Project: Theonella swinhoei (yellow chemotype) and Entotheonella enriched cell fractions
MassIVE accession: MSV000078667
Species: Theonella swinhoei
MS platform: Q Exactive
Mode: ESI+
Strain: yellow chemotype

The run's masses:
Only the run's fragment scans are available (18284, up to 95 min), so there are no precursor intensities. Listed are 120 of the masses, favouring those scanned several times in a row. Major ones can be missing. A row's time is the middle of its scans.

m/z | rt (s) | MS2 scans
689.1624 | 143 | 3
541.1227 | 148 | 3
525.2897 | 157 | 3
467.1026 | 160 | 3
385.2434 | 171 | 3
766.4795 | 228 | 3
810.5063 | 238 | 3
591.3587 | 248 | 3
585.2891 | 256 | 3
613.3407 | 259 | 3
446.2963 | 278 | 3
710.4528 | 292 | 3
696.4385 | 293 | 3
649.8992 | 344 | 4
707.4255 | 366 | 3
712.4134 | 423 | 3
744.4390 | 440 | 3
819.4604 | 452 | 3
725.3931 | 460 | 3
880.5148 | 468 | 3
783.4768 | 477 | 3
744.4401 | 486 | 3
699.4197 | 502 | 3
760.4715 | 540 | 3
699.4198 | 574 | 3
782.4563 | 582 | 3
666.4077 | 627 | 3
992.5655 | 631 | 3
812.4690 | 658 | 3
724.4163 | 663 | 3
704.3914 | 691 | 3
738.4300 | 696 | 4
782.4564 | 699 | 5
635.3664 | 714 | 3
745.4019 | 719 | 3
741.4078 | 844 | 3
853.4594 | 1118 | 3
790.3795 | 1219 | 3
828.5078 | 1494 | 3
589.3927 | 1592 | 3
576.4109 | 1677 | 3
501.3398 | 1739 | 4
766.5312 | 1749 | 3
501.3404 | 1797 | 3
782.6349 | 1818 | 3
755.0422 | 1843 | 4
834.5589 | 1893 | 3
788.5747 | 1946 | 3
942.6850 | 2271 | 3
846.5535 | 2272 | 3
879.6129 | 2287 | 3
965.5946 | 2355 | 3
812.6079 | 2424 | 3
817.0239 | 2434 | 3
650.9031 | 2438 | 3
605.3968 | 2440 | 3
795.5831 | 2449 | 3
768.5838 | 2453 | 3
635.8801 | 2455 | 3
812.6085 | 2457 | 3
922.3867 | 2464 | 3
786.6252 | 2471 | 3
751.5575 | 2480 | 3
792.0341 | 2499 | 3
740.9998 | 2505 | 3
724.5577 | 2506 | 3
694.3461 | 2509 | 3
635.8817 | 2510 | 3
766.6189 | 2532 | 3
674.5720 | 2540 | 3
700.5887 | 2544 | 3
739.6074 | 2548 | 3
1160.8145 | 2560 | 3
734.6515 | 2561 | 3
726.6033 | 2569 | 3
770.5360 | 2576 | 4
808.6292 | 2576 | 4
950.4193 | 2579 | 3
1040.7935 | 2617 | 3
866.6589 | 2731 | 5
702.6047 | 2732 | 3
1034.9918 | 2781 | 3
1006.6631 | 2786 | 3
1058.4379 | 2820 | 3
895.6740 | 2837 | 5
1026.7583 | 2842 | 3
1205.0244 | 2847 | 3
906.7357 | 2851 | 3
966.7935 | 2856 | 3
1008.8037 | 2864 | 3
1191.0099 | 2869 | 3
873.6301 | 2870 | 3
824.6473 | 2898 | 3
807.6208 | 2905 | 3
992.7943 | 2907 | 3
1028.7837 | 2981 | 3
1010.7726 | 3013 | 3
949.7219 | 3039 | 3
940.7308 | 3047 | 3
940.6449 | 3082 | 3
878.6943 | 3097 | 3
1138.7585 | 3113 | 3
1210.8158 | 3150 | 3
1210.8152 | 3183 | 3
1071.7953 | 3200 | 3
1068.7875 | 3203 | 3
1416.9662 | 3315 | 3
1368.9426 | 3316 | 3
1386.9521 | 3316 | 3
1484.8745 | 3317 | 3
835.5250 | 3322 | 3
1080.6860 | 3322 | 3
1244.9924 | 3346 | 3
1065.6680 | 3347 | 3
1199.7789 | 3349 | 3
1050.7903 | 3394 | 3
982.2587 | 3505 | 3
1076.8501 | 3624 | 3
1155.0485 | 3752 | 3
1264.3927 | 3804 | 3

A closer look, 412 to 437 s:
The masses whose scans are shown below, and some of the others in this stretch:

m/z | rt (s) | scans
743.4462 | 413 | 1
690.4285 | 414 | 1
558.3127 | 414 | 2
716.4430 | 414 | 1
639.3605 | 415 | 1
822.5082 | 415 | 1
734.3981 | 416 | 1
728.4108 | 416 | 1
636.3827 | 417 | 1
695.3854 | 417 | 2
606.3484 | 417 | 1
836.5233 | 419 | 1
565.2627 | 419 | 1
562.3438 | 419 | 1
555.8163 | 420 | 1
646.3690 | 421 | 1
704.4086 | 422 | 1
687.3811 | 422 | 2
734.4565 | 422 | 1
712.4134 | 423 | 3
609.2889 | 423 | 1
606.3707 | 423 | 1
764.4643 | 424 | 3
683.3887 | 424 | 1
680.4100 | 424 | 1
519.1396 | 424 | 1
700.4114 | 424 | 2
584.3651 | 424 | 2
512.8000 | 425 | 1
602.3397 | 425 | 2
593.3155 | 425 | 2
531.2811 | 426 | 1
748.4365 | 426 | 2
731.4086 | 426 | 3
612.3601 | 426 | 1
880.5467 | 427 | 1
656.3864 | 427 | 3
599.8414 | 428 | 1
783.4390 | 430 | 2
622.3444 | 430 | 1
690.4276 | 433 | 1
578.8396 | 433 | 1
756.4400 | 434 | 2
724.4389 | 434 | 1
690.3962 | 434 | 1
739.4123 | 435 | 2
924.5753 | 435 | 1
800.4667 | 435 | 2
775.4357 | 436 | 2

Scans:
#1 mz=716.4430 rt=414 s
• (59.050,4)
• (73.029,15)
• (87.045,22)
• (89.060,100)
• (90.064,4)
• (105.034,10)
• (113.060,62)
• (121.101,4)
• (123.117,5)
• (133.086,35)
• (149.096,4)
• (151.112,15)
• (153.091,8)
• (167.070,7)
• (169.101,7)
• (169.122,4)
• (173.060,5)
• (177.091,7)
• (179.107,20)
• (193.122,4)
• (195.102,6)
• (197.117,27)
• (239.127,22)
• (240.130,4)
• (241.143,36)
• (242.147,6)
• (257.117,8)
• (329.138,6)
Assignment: Tentative formulas, best first: C33H66NO15+ 0.11. By mass alone: 89.060 C4H9O2+, 87.045 C4H7O2+, 73.029 C3H5O2+.

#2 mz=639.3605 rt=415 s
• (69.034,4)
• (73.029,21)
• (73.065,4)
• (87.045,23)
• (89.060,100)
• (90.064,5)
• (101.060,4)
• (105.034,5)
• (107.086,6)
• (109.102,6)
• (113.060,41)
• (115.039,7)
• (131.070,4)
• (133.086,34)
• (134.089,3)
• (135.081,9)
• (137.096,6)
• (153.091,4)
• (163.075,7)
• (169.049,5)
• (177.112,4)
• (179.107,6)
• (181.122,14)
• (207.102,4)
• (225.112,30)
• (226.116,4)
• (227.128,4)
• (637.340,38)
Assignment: Tentative formulas, best first: C30H55O14+ 0.13. By mass alone: 89.060 C4H9O2+, 87.045 C4H7O2+, 73.029 C3H5O2+.

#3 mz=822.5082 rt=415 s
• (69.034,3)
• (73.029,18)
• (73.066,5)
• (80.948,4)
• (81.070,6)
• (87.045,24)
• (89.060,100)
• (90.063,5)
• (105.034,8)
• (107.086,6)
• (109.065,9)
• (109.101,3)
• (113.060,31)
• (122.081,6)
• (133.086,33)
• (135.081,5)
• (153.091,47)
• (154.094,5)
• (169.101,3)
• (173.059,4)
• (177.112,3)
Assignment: By mass alone: 122.081 C4H12NO3+, 89.060 C4H9O2+, 87.045 C4H7O2+, 73.029 C3H5O2+.

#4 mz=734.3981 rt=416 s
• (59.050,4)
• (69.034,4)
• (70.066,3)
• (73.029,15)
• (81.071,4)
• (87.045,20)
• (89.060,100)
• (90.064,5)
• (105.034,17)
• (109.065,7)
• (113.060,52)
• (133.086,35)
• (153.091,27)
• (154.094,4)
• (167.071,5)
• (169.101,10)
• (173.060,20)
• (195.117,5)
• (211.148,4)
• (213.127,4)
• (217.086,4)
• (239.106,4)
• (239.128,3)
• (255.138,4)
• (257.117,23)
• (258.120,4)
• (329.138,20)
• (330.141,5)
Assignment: Tentative formulas, best first: C35H60NO15+ 0.14. By mass alone: 89.060 C4H9O2+, 87.045 C4H7O2+, 73.029 C3H5O2+.

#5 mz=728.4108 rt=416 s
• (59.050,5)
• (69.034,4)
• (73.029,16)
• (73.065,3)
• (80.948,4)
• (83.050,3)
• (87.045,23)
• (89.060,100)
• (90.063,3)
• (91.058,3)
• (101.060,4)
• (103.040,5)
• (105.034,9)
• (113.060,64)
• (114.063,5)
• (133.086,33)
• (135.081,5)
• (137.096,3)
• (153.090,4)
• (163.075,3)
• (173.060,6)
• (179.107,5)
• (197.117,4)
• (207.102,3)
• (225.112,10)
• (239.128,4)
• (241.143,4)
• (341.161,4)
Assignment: By mass alone: 89.060 C4H9O2+, 87.045 C4H7O2+, 73.029 C3H5O2+.

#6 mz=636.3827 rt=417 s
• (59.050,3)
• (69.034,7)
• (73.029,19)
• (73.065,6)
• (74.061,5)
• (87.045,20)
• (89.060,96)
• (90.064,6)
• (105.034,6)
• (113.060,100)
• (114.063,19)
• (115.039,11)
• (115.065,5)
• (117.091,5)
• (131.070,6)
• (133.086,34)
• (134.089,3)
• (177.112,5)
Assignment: Ion formula probably C27H58NO15+. The call may need more than this one scan. (p = 0.68).
Peak formulas, by exact mass:
- m/z 69.034 C4H5O+
- m/z 73.029 C3H5O2+
- m/z 73.065 C4H9O+
- m/z 87.045 C4H7O2+
- m/z 89.060 C4H9O2+
- m/z 105.034 C7H5O+
- m/z 113.060 C6H9O2+
- m/z 115.039 C5H7O3+
- m/z 117.091 C6H13O2+
- m/z 131.070 C6H11O3+
- m/z 177.112 C8H17O4+
Ranked candidates for C27H54O15 [M+NH4]+:
- O=C(O)CCOCCOCCOCCOCCOCCOCCOCCOCCOCCOCCOCCOCCO, p=0.08
- COC(=O)COCCOCCOCCOCCOCCOCCOCCOCCOCCOCCOCCOCCO, p=0.08
- other, p=0.84

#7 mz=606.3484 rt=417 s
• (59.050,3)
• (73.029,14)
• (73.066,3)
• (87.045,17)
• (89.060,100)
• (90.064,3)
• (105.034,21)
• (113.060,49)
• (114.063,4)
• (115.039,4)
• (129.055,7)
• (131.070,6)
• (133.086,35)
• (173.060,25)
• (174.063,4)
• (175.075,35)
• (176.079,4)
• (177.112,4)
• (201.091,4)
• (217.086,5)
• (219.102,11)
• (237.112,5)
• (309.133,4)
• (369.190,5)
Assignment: Tentative formulas, best first: C29H52NO12+ 0.29. By mass alone: 89.060 C4H9O2+, 87.045 C4H7O2+, 73.029 C3H5O2+.

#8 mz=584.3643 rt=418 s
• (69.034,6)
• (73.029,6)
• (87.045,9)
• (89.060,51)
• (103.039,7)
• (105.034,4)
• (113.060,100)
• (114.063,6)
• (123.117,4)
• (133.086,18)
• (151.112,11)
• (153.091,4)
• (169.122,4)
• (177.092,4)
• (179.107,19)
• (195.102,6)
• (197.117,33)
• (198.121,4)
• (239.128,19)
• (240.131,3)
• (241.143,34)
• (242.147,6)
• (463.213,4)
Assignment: Ion formula probably C27H54NO12+. (p = 0.65).
Peak formulas, by exact mass:
- m/z 69.034 C4H5O+
- m/z 73.029 C3H5O2+
- m/z 87.045 C4H7O2+
- m/z 89.060 C4H9O2+
- m/z 103.039 C4H7O3+
- m/z 105.034 C7H5O+
- m/z 113.060 C6H9O2+
- m/z 151.112 C10H15O+
- m/z 169.122 C10H17O2+
- m/z 177.092 C11H13O2+
- m/z 179.107 C11H15O2+
- m/z 195.102 C11H15O3+
- m/z 197.117 C11H17O3+
- m/z 239.128 C13H19O4+
- m/z 241.143 C13H21O4+

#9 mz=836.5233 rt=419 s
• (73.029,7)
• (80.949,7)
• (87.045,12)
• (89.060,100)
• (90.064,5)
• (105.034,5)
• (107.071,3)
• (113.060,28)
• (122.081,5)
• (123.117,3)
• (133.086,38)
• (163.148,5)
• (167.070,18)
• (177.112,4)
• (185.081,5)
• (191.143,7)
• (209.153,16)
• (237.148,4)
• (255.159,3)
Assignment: By mass alone: 89.060 C4H9O2+, 87.045 C4H7O2+, 73.029 C3H5O2+.

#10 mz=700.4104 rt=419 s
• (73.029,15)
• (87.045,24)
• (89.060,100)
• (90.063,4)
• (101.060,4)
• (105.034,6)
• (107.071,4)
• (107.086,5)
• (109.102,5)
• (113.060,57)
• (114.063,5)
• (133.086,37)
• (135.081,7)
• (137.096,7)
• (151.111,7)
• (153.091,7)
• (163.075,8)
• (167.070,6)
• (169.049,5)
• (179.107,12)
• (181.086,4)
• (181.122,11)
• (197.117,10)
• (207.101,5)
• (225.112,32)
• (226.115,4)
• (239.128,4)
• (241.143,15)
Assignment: Ion formula probably C32H62NO15+. (p = 0.59).
Peak formulas, by exact mass:
- m/z 73.029 C3H5O2+
- m/z 87.045 C4H7O2+
- m/z 89.060 C4H9O2+
- m/z 105.034 C7H5O+
- m/z 107.086 C8H11+
- m/z 109.102 C8H13+
- m/z 113.060 C6H9O2+
- m/z 135.081 C9H11O+
- m/z 137.096 C9H13O+
- m/z 151.111 C10H15O+
- m/z 153.091 C9H13O2+
- m/z 163.075 C10H11O2+
- m/z 167.070 C9H11O3+
- m/z 169.049 C8H9O4+
- m/z 179.107 C11H15O2+
- m/z 181.086 C10H13O3+
- m/z 181.122 C11H17O2+
- m/z 197.117 C11H17O3+
- m/z 207.101 C12H15O3+
- m/z 225.112 C12H17O4+
- m/z 239.128 C13H19O4+
- m/z 241.143 C13H21O4+

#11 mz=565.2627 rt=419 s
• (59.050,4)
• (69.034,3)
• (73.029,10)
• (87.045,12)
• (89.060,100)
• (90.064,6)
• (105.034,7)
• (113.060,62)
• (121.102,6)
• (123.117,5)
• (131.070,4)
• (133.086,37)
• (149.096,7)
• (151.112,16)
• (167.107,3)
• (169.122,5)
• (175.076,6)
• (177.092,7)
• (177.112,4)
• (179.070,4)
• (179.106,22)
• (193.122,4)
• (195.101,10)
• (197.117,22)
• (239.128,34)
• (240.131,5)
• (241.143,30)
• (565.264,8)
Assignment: Tentative formulas, best first: C29H41O11+ 0.20. By mass alone: 89.060 C4H9O2+, 87.045 C4H7O2+, 73.029 C3H5O2+.

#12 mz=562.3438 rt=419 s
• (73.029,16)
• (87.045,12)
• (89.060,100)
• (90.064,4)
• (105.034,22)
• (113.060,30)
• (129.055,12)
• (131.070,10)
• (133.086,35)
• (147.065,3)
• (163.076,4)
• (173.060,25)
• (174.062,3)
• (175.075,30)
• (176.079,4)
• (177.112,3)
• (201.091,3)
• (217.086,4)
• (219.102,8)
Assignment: By mass alone: 89.060 C4H9O2+, 87.045 C4H7O2+, 73.029 C3H5O2+.

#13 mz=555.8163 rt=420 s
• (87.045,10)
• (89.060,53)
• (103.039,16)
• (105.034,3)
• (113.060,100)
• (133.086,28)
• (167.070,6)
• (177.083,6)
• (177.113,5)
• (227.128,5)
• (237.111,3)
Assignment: By mass alone: 103.039 C4H7O3+, 89.060 C4H9O2+, 87.045 C4H7O2+.

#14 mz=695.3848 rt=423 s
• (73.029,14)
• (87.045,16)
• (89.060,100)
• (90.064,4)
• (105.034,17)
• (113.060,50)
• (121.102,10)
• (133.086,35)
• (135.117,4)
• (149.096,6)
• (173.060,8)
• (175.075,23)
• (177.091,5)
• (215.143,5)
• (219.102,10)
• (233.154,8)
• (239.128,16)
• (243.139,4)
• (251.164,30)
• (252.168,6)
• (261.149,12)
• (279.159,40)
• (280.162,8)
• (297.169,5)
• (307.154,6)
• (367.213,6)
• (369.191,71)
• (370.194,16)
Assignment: Tentative formulas, best first: C33H59O15+ 0.21. By mass alone: 89.060 C4H9O2+, 87.045 C4H7O2+, 73.029 C3H5O2+.

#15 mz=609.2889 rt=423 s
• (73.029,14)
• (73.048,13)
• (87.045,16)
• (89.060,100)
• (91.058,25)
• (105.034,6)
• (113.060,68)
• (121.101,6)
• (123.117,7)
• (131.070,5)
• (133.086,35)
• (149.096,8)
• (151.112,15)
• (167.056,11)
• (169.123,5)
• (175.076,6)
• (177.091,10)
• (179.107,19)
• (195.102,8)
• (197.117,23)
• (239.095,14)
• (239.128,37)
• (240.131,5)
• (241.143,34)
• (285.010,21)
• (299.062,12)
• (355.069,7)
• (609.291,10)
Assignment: By mass alone: 89.060 C4H9O2+, 87.045 C4H7O2+, 73.029 C3H5O2+.

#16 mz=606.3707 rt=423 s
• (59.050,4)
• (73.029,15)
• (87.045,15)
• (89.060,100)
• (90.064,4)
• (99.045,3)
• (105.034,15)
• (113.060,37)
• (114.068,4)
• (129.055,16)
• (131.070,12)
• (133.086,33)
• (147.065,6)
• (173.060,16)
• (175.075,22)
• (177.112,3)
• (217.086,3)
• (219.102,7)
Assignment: Likely formula C26H52O14 ([M+NH4]+, ion C26H56NO14+). (p = 0.90).
Peak formulas, by exact mass:
- m/z 73.029 C3H5O2+
- m/z 87.045 C4H7O2+
- m/z 89.060 C4H9O2+
- m/z 105.034 C7H5O+
- m/z 113.060 C6H9O2+
- m/z 129.055 C6H9O3+
- m/z 131.070 C6H11O3+
- m/z 147.065 C6H11O4+
- m/z 175.075 C11H11O2+
- m/z 219.102 C13H15O3+
Ranked candidates for C26H52O14 [M+NH4]+:
- COC(=O)CCOCCOCCOCCOCCOCCOCCOCCOCCOCCOCCOCCO, p=0.27
- OCCOCCOCCOCCOCCOCCOC=COCCOCCOCCOCCOCCOCCO (in silico), p=0.04
- CC(=O)OCCOCCOCCOCCOCCOCCOCCOCCOCCOCCOCCOCCO (in silico), p=0.03
- other, p=0.66

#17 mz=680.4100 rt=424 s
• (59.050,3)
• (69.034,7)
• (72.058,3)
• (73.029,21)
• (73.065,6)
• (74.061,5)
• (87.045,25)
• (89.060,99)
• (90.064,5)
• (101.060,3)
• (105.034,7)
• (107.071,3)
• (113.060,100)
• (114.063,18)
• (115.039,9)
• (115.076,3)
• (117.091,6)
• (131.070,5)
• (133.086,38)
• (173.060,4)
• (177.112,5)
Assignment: By mass alone: 89.060 C4H9O2+, 87.045 C4H7O2+, 73.029 C3H5O2+.

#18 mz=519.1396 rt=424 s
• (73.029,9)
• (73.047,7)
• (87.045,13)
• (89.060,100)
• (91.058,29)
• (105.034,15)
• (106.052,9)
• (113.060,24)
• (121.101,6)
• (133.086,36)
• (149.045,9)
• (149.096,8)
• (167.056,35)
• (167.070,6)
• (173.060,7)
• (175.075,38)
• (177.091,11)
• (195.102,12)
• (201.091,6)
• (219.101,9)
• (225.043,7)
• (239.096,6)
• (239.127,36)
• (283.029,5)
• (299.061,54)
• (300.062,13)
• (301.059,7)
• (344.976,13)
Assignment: Reads as metal adduct ion. (p = 0.79)

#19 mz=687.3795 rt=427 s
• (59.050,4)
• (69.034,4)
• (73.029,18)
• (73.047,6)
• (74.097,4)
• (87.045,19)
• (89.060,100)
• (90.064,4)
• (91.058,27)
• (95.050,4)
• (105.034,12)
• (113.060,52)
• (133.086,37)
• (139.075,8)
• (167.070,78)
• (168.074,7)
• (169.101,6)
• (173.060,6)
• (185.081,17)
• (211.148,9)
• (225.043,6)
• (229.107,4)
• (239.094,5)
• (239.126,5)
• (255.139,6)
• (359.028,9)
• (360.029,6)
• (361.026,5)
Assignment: By mass alone: 89.060 C4H9O2+, 87.045 C4H7O2+, 73.029 C3H5O2+.

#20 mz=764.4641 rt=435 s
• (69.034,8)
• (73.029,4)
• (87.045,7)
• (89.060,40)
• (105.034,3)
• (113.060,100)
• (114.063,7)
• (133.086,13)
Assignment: Tentatively C=C(C)C(=O)OCCOCCOCCOCCOCCOCCOCCOCCOCCOCCOCCOCCOCCOCCOCCO or a related isomer (C34H66O17, [M+NH4]+). (p = 0.52).
Peak formulas, by exact mass:
- m/z 69.034 C4H5O+
- m/z 73.029 C3H5O2+
- m/z 87.045 C4H7O2+
- m/z 89.060 C4H9O2+
- m/z 113.060 C6H9O2+
Ranked candidates for C34H66O17 [M+NH4]+:
- C=C(C)C(=O)OCCOCCOCCOCCOCCOCCOCCOCCOCCOCCOCCOCCOCCOCCOCCO, p=0.48
- other, p=0.52

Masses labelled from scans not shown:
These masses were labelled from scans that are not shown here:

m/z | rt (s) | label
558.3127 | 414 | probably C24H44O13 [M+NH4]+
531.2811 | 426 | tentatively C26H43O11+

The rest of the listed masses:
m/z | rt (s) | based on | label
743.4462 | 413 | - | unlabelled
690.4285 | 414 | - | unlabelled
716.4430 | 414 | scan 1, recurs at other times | unlabelled (perhaps background, or a peak's tail)
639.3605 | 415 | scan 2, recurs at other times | unlabelled (perhaps background, or a peak's tail)
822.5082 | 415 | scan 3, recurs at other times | unlabelled (perhaps background, or a peak's tail)
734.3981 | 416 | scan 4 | unlabelled
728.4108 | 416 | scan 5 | unlabelled
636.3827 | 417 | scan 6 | tentatively C27H58NO15+
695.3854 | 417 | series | probably an ethoxylated polymer, in a series with steps of C2H4O
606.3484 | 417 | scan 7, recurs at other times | unlabelled (perhaps background, or a peak's tail)
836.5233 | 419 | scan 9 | unlabelled
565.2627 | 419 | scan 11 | unlabelled
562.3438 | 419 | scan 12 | unlabelled
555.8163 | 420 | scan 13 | unlabelled
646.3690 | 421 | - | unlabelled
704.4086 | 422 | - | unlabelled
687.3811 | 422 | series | probably an ethoxylated polymer, in a series with steps of C2H4O
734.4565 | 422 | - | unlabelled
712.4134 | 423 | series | probably an ethoxylated polymer, in a series with steps of C2H4O
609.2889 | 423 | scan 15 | unlabelled
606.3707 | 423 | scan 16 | probably C26H52O14 [M+NH4]+
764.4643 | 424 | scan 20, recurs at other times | tentatively C=C(C)C(=O)OCCOCCOCCOCCOCCOCCOCCOCCOCCOCCOCCOCCOCCOCCOCCO or an isomer, C34H66O17 [M+NH4]+, usually a lab contaminant (perhaps background, or a peak's tail)
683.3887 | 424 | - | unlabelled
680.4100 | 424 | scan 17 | unlabelled
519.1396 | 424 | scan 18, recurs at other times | probably a metal adduct ion (perhaps background, or a peak's tail)
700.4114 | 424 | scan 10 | tentatively C32H62NO15+, in a PEG-type series, so probably a contaminant
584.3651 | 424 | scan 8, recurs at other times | tentatively C27H54NO12+ (perhaps background, or a peak's tail)
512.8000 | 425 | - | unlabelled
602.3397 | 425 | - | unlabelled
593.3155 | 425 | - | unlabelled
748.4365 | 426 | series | probably an ethoxylated polymer, in a series with steps of C2H4O
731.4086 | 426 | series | probably an ethoxylated polymer, in a series with steps of C2H4O
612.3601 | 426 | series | probably an ethoxylated polymer, in a series with steps of C2H4O
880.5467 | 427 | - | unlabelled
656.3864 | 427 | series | probably an ethoxylated polymer, in a series with steps of C2H4O
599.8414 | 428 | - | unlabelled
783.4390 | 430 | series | probably an ethoxylated polymer, in a series with steps of C2H4O
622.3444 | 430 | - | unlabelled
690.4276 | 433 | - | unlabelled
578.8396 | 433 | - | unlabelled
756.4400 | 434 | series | probably an ethoxylated polymer, in a series with steps of C2H4O
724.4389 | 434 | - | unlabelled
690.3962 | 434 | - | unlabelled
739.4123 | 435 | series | probably an ethoxylated polymer, in a series with steps of C2H4O
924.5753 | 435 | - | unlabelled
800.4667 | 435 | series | probably an ethoxylated polymer, in a series with steps of C2H4O
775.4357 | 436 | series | probably an ethoxylated polymer, in a series with steps of C2H4O